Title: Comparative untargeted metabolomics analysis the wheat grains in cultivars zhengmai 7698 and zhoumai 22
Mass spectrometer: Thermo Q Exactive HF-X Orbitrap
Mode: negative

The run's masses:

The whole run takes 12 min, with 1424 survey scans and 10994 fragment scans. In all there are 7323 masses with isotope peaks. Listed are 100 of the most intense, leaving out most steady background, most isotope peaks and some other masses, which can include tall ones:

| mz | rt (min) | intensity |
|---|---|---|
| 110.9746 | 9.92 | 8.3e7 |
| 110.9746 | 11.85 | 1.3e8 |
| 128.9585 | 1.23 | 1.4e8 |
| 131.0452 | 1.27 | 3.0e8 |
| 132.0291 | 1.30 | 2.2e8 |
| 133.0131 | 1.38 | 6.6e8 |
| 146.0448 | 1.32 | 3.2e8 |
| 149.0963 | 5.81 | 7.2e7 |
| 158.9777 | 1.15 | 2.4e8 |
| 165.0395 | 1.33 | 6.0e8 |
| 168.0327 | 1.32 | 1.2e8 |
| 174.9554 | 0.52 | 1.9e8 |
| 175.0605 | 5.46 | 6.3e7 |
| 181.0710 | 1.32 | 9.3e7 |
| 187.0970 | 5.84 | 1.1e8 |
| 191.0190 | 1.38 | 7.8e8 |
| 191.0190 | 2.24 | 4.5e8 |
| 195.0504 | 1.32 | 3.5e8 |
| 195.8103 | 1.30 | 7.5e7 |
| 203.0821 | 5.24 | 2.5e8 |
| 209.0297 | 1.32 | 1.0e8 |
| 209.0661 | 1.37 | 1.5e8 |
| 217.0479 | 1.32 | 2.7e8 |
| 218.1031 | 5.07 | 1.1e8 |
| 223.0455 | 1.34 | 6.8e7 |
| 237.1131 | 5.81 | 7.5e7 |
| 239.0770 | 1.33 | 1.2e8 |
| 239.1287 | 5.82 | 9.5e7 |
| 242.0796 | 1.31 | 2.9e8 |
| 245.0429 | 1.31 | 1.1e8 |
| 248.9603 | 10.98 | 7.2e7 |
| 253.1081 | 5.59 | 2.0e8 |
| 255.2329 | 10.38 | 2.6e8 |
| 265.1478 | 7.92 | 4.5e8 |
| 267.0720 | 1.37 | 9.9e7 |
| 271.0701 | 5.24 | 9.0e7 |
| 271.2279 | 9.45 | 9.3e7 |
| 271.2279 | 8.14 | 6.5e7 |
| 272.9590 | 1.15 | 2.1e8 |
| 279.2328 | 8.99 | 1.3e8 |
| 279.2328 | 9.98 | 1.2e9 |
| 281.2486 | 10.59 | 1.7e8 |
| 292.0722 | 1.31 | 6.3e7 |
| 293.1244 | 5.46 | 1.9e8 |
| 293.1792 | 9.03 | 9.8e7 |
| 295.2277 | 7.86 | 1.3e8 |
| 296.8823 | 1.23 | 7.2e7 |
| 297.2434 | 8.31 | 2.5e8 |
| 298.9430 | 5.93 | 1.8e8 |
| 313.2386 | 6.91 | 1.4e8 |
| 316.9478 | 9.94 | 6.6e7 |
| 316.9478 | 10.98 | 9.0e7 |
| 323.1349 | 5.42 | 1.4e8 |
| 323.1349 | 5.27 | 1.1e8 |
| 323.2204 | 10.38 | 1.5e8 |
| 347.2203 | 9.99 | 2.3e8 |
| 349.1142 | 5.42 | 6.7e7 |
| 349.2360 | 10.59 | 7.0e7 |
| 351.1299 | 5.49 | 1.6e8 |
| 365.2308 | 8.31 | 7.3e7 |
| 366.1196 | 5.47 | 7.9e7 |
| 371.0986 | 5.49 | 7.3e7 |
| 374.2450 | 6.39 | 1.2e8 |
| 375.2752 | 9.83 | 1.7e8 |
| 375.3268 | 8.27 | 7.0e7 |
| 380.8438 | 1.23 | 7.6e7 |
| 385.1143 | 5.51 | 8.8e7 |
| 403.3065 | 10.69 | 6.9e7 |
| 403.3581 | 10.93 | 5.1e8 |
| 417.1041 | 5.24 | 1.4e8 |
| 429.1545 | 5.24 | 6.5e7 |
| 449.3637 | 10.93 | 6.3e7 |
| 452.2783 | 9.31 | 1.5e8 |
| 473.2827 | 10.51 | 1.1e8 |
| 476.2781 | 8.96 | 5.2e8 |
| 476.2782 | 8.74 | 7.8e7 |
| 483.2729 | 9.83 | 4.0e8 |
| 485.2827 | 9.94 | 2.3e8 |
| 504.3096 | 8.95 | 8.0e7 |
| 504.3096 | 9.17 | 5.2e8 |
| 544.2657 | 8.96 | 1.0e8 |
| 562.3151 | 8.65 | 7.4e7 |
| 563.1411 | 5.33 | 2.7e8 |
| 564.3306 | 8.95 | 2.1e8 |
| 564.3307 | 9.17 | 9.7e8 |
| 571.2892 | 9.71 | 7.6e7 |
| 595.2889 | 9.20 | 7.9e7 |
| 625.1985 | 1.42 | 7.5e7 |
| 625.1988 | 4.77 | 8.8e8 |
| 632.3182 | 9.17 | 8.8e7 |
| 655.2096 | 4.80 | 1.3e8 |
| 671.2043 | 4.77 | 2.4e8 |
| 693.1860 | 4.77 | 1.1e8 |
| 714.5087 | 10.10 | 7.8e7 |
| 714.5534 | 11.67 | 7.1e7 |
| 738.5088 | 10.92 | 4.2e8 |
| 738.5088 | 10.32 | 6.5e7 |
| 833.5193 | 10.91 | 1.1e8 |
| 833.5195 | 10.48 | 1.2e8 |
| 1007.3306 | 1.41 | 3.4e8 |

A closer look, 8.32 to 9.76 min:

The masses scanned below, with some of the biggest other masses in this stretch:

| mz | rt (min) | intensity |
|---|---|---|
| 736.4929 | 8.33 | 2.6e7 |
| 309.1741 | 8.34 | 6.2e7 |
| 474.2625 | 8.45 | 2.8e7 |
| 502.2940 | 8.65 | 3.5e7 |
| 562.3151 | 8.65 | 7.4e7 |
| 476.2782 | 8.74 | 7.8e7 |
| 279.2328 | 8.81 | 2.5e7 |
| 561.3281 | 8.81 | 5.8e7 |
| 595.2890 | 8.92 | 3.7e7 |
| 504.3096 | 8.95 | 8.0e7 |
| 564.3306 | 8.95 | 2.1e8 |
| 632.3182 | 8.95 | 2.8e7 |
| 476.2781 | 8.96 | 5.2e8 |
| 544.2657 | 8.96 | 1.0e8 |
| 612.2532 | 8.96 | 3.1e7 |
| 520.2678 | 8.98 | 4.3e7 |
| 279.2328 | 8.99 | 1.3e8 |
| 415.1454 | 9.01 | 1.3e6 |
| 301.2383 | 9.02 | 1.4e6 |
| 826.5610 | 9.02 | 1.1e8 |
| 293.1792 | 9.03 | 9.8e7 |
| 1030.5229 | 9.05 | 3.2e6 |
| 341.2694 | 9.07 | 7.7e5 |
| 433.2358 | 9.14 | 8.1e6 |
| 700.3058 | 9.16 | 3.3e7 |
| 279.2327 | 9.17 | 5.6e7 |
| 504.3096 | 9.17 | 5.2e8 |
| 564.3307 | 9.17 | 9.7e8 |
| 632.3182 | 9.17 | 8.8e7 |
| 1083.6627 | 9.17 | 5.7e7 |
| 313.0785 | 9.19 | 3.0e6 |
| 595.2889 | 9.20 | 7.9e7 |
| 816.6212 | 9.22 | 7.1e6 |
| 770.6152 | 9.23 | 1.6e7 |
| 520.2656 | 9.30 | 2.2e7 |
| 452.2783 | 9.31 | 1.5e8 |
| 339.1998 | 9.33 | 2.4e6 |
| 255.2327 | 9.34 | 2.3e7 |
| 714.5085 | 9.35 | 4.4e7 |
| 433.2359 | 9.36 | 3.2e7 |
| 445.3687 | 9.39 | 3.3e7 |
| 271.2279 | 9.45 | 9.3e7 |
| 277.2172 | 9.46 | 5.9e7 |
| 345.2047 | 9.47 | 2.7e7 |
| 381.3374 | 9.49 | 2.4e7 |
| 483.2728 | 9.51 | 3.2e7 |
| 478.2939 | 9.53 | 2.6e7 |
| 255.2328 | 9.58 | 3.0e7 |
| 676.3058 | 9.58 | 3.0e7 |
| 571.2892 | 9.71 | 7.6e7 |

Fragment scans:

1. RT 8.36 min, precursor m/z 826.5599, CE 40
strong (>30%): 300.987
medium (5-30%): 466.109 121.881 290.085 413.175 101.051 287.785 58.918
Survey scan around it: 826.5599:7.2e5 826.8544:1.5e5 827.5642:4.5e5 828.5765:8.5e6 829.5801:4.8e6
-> Best ion formula, uncertain: C45H81NO10P-.

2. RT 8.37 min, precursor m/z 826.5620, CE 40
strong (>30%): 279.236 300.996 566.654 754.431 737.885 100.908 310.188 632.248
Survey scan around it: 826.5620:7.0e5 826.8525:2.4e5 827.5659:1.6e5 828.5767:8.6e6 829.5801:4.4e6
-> Best ion formula, uncertain: C45H81NO10P-. Much of the strong signal is not assigned to this ion.

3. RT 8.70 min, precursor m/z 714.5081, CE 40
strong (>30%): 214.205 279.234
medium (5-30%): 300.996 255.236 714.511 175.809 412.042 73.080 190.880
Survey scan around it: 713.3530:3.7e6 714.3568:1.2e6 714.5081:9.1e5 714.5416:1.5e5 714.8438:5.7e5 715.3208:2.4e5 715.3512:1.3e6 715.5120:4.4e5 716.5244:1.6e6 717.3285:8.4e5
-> Best ion formula, uncertain: C39H73NO8P-. Much of the strong signal is not assigned to this ion. The spectrum may be mixed.

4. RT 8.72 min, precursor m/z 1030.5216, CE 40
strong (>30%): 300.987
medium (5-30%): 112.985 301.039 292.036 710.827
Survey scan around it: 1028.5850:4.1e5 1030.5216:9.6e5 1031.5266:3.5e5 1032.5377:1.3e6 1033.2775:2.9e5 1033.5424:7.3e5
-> Best ion formula, uncertain: C48H81NNaO21-. This ion alone may not settle the call. Estimated probability 0.65.
Peak assignments: m/z 112.985 C2H2NaO4- | m/z 301.039 C8H13O12-

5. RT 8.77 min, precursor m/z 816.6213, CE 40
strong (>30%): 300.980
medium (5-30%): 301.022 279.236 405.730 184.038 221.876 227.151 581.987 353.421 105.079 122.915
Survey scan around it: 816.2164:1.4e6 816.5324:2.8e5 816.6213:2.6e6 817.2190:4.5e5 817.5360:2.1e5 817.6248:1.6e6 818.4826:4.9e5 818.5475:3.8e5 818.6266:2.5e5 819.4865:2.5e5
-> Best ion formula, uncertain: C45H86NO11-. This ion alone may not settle the call. Much of the strong signal is not assigned to this ion.

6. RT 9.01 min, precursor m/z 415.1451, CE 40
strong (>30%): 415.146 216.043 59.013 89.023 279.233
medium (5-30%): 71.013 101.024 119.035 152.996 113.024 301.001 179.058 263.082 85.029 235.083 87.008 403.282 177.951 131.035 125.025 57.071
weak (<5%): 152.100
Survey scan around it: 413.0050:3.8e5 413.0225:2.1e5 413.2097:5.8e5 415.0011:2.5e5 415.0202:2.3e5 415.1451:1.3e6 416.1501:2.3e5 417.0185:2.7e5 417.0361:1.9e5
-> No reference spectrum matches. Ranked ion formulas (unconfirmed): C20H23N4O4S-, score 0.15.

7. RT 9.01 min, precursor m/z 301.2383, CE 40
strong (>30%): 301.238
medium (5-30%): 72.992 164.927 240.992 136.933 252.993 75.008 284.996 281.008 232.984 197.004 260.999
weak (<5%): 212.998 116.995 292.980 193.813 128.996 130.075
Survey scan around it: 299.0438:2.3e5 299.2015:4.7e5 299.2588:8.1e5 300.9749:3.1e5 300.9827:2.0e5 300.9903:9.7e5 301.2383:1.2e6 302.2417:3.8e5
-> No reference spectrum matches. No confident formula. The spectrum may be mixed.

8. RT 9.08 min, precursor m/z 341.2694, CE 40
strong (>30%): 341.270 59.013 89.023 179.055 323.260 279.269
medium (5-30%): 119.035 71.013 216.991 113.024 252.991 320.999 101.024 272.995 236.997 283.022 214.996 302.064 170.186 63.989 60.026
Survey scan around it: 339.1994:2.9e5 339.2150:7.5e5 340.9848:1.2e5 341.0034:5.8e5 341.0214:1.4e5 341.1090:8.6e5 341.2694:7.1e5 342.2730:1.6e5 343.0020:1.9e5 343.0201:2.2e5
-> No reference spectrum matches. No confident formula. The spectrum may be mixed.

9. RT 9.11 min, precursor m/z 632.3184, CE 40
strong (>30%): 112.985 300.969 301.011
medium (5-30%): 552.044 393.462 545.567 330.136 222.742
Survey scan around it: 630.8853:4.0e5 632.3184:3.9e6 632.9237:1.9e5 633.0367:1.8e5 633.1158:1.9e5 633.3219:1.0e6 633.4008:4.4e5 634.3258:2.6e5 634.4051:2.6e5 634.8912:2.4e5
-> Ion formula C28H52NNaO11P-; adduct and structure open. This ion alone may not settle the call. Estimated probability 0.98.
Peak assignments: m/z 112.985 C2H2NaO4-

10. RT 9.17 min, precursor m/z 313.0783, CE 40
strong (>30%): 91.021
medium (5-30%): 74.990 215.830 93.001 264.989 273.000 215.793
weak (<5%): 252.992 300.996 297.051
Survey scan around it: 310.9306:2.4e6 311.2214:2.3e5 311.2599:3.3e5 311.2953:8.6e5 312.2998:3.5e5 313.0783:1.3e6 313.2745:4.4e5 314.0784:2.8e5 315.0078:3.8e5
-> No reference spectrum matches. Ranked ion formulas (unconfirmed): C11H21O6S2-, score 0.09.

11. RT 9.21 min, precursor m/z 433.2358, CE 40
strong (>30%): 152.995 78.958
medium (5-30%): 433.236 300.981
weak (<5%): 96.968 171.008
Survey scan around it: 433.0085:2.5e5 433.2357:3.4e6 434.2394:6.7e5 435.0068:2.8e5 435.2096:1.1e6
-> Ion C21H38O7P-, likely [M-H]- of C21H39O7P; structure open. Estimated probability 1.00.
Peak assignments: m/z 78.958 O3P- | m/z 96.968 H2O4P- | m/z 152.995 C3H6O5P- | m/z 433.236 C21H38O7P- precursor

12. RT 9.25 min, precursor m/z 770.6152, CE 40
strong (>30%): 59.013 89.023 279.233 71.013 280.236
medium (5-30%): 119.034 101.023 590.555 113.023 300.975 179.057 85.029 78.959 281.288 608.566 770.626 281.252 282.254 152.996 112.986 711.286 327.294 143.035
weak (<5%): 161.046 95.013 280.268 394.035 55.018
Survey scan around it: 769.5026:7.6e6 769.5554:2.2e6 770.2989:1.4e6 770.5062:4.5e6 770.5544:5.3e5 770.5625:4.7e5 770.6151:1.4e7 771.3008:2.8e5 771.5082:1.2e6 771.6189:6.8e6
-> Likely the lipid HexCer 38:1;O3 (C44H85NO9, [M-H]-). Estimated probability 0.87.
Peak assignments: m/z 59.013 C2H3O2- | m/z 71.013 C3H3O2- | m/z 85.029 C4H5O2- | m/z 89.023 C3H5O3- | m/z 95.013 C5H3O2- | m/z 101.023 C4H5O3- | m/z 113.023 C5H5O3- | m/z 119.034 C4H7O4- | m/z 179.057 C9H9NO3-•

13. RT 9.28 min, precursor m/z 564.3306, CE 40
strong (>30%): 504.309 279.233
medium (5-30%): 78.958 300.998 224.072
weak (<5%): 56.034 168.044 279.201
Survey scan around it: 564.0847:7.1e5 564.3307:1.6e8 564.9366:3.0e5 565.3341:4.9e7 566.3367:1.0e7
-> LPC 18:2, C26H50NO7P, [M+HCOO]-; lysophosphatidylcholine by its class-specific fragments.
Peak assignments: m/z 78.958 O3P-

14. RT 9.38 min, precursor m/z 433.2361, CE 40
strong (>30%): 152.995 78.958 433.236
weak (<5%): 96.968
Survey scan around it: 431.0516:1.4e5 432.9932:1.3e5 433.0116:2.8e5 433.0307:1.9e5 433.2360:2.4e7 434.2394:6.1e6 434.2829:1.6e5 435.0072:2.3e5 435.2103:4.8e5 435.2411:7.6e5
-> Ion formula C21H38O7P-; adduct and structure open. Estimated probability 1.00. Class: Glycerophospholipids.
Peak assignments: m/z 78.958 O3P- | m/z 152.995 C3H6O5P- | m/z 433.236 C21H38O7P- precursor

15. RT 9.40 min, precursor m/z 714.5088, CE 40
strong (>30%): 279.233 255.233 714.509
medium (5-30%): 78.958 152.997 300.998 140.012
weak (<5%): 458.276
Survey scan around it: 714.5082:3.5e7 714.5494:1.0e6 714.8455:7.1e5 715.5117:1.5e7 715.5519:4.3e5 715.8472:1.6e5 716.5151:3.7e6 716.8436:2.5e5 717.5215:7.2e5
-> [M-H]- of PE 16:0_18:2, C39H74NO8P (rule-based lipid annotation).
Peak assignments: m/z 78.958 O3P- | m/z 714.509 C39H73NO8P- precursor

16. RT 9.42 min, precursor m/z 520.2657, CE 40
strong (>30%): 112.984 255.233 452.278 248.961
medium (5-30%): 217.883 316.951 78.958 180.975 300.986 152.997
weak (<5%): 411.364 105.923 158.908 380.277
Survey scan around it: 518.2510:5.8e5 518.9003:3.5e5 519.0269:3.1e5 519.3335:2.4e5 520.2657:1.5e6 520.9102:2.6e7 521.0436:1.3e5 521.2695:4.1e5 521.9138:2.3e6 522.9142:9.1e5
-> Best ion formula, uncertain: C22H44NNaO9P-. This ion alone may not settle the call. The spectrum may be mixed.

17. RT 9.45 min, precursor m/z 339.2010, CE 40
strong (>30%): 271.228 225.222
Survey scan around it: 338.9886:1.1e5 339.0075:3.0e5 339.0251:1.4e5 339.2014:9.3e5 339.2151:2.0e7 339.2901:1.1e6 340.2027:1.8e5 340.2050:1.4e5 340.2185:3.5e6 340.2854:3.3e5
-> Best ion formula, uncertain: C19H31O3S-. A better scan would help confirm this. The spectrum may be mixed.

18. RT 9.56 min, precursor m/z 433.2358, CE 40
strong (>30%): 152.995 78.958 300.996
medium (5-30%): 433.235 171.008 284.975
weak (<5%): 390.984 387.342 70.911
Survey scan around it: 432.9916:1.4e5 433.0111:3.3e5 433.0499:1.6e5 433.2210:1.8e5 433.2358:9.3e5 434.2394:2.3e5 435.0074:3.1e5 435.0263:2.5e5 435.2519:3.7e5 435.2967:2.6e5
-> Likely the lipid LPA 18:2 (C21H39O7P, [M-H]-). Estimated probability 0.85.
Peak assignments: m/z 78.958 O3P- | m/z 152.995 C3H6O5P- | m/z 433.235 C21H38O7P- precursor

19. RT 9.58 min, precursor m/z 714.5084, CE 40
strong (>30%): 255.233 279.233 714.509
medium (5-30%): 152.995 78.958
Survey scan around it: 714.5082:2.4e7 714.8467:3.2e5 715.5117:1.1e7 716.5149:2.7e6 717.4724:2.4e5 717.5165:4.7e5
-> [M-H]- of PE 16:0_18:2, C39H74NO8P (rule-based lipid annotation).
Peak assignments: m/z 78.958 O3P- | m/z 152.995 C3H6O5P- | m/z 714.509 C39H73NO8P- precursor

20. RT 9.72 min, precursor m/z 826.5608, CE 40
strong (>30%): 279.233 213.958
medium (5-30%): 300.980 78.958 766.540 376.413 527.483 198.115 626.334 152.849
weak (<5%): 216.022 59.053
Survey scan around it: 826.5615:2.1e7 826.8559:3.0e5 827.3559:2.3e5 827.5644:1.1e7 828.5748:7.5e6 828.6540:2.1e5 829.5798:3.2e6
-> Best ion formula, uncertain: C43H82NNaO10P-. This ion alone may not settle the call.

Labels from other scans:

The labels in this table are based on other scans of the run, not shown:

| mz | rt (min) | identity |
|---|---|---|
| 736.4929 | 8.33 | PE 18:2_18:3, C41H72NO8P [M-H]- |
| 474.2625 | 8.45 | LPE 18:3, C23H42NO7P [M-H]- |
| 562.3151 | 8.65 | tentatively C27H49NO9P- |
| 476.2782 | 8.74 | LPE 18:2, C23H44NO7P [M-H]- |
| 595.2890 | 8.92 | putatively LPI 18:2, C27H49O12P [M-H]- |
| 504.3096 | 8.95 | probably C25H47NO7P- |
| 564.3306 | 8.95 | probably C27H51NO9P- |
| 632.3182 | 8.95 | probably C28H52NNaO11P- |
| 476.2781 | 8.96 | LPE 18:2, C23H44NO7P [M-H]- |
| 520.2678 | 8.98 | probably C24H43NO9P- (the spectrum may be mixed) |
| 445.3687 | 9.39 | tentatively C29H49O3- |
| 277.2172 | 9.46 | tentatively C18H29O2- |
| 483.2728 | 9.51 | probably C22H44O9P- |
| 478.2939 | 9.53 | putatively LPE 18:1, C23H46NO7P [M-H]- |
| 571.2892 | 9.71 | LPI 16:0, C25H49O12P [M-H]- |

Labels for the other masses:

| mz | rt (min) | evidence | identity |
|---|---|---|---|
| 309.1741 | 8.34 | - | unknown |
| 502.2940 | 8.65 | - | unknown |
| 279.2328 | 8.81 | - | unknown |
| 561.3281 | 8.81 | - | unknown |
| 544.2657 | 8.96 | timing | probably [M-H+HCOONa]- of the molecule that gives 476.2781 (LPE 18:2) |
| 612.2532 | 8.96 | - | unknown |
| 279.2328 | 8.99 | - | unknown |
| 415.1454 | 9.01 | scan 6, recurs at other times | unknown (perhaps background, or a peak's tail) |
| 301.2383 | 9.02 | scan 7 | unknown |
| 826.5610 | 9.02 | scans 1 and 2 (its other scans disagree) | tentatively C45H81NO10P- |
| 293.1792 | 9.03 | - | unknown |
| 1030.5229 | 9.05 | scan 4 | tentatively C48H81NNaO21- |
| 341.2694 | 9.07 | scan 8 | unknown |
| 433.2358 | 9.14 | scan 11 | probably C21H39O7P [M-H]- |
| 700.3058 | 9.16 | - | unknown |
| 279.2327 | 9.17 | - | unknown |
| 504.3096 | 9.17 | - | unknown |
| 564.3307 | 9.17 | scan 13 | LPC 18:2, C26H50NO7P [M+HCOO]- |
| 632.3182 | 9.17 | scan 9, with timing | probably [M+HCOO+HCOONa]- of the molecule that gives 564.3307 (LPC 18:2) |
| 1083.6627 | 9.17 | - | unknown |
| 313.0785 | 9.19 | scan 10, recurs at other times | unknown (perhaps background, or a peak's tail) |
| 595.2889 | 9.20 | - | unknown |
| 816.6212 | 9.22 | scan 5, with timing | probably [M+HCOO]- of the molecule that gives 770.6152 (likely HexCer 38:1;O3) |
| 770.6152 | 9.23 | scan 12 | likely HexCer 38:1;O3, C44H85NO9 [M-H]- |
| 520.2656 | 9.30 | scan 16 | tentatively C22H44NNaO9P- (the spectrum may be mixed) |
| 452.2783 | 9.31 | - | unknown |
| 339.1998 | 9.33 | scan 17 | tentatively C19H31O3S- (the spectrum may be mixed) |
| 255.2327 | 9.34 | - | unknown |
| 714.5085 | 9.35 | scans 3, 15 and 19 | PE 16:0_18:2, C39H74NO8P [M-H]- |
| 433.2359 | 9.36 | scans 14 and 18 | likely LPA 18:2, C21H39O7P [M-H]- |
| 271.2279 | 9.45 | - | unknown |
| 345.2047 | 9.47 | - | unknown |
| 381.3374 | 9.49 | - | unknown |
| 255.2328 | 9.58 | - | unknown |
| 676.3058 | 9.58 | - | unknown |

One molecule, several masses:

- At 8.96 min, 2 masses probably come from one molecule, LPE 18:2 (C23H44NO7P): 476.2781 [M-H]- and 544.2657 [M-H+HCOONa]-.
- At 9.17 min, 2 masses probably come from one molecule, LPC 18:2 (C26H50NO7P): 564.3307 [M+HCOO]- and 632.3182 [M+HCOO+HCOONa]-.
- At 9.23 min, 2 masses probably come from one molecule, likely HexCer 38:1;O3 (C44H85NO9): 770.6152 [M-H]- and 816.6212 [M+HCOO]-.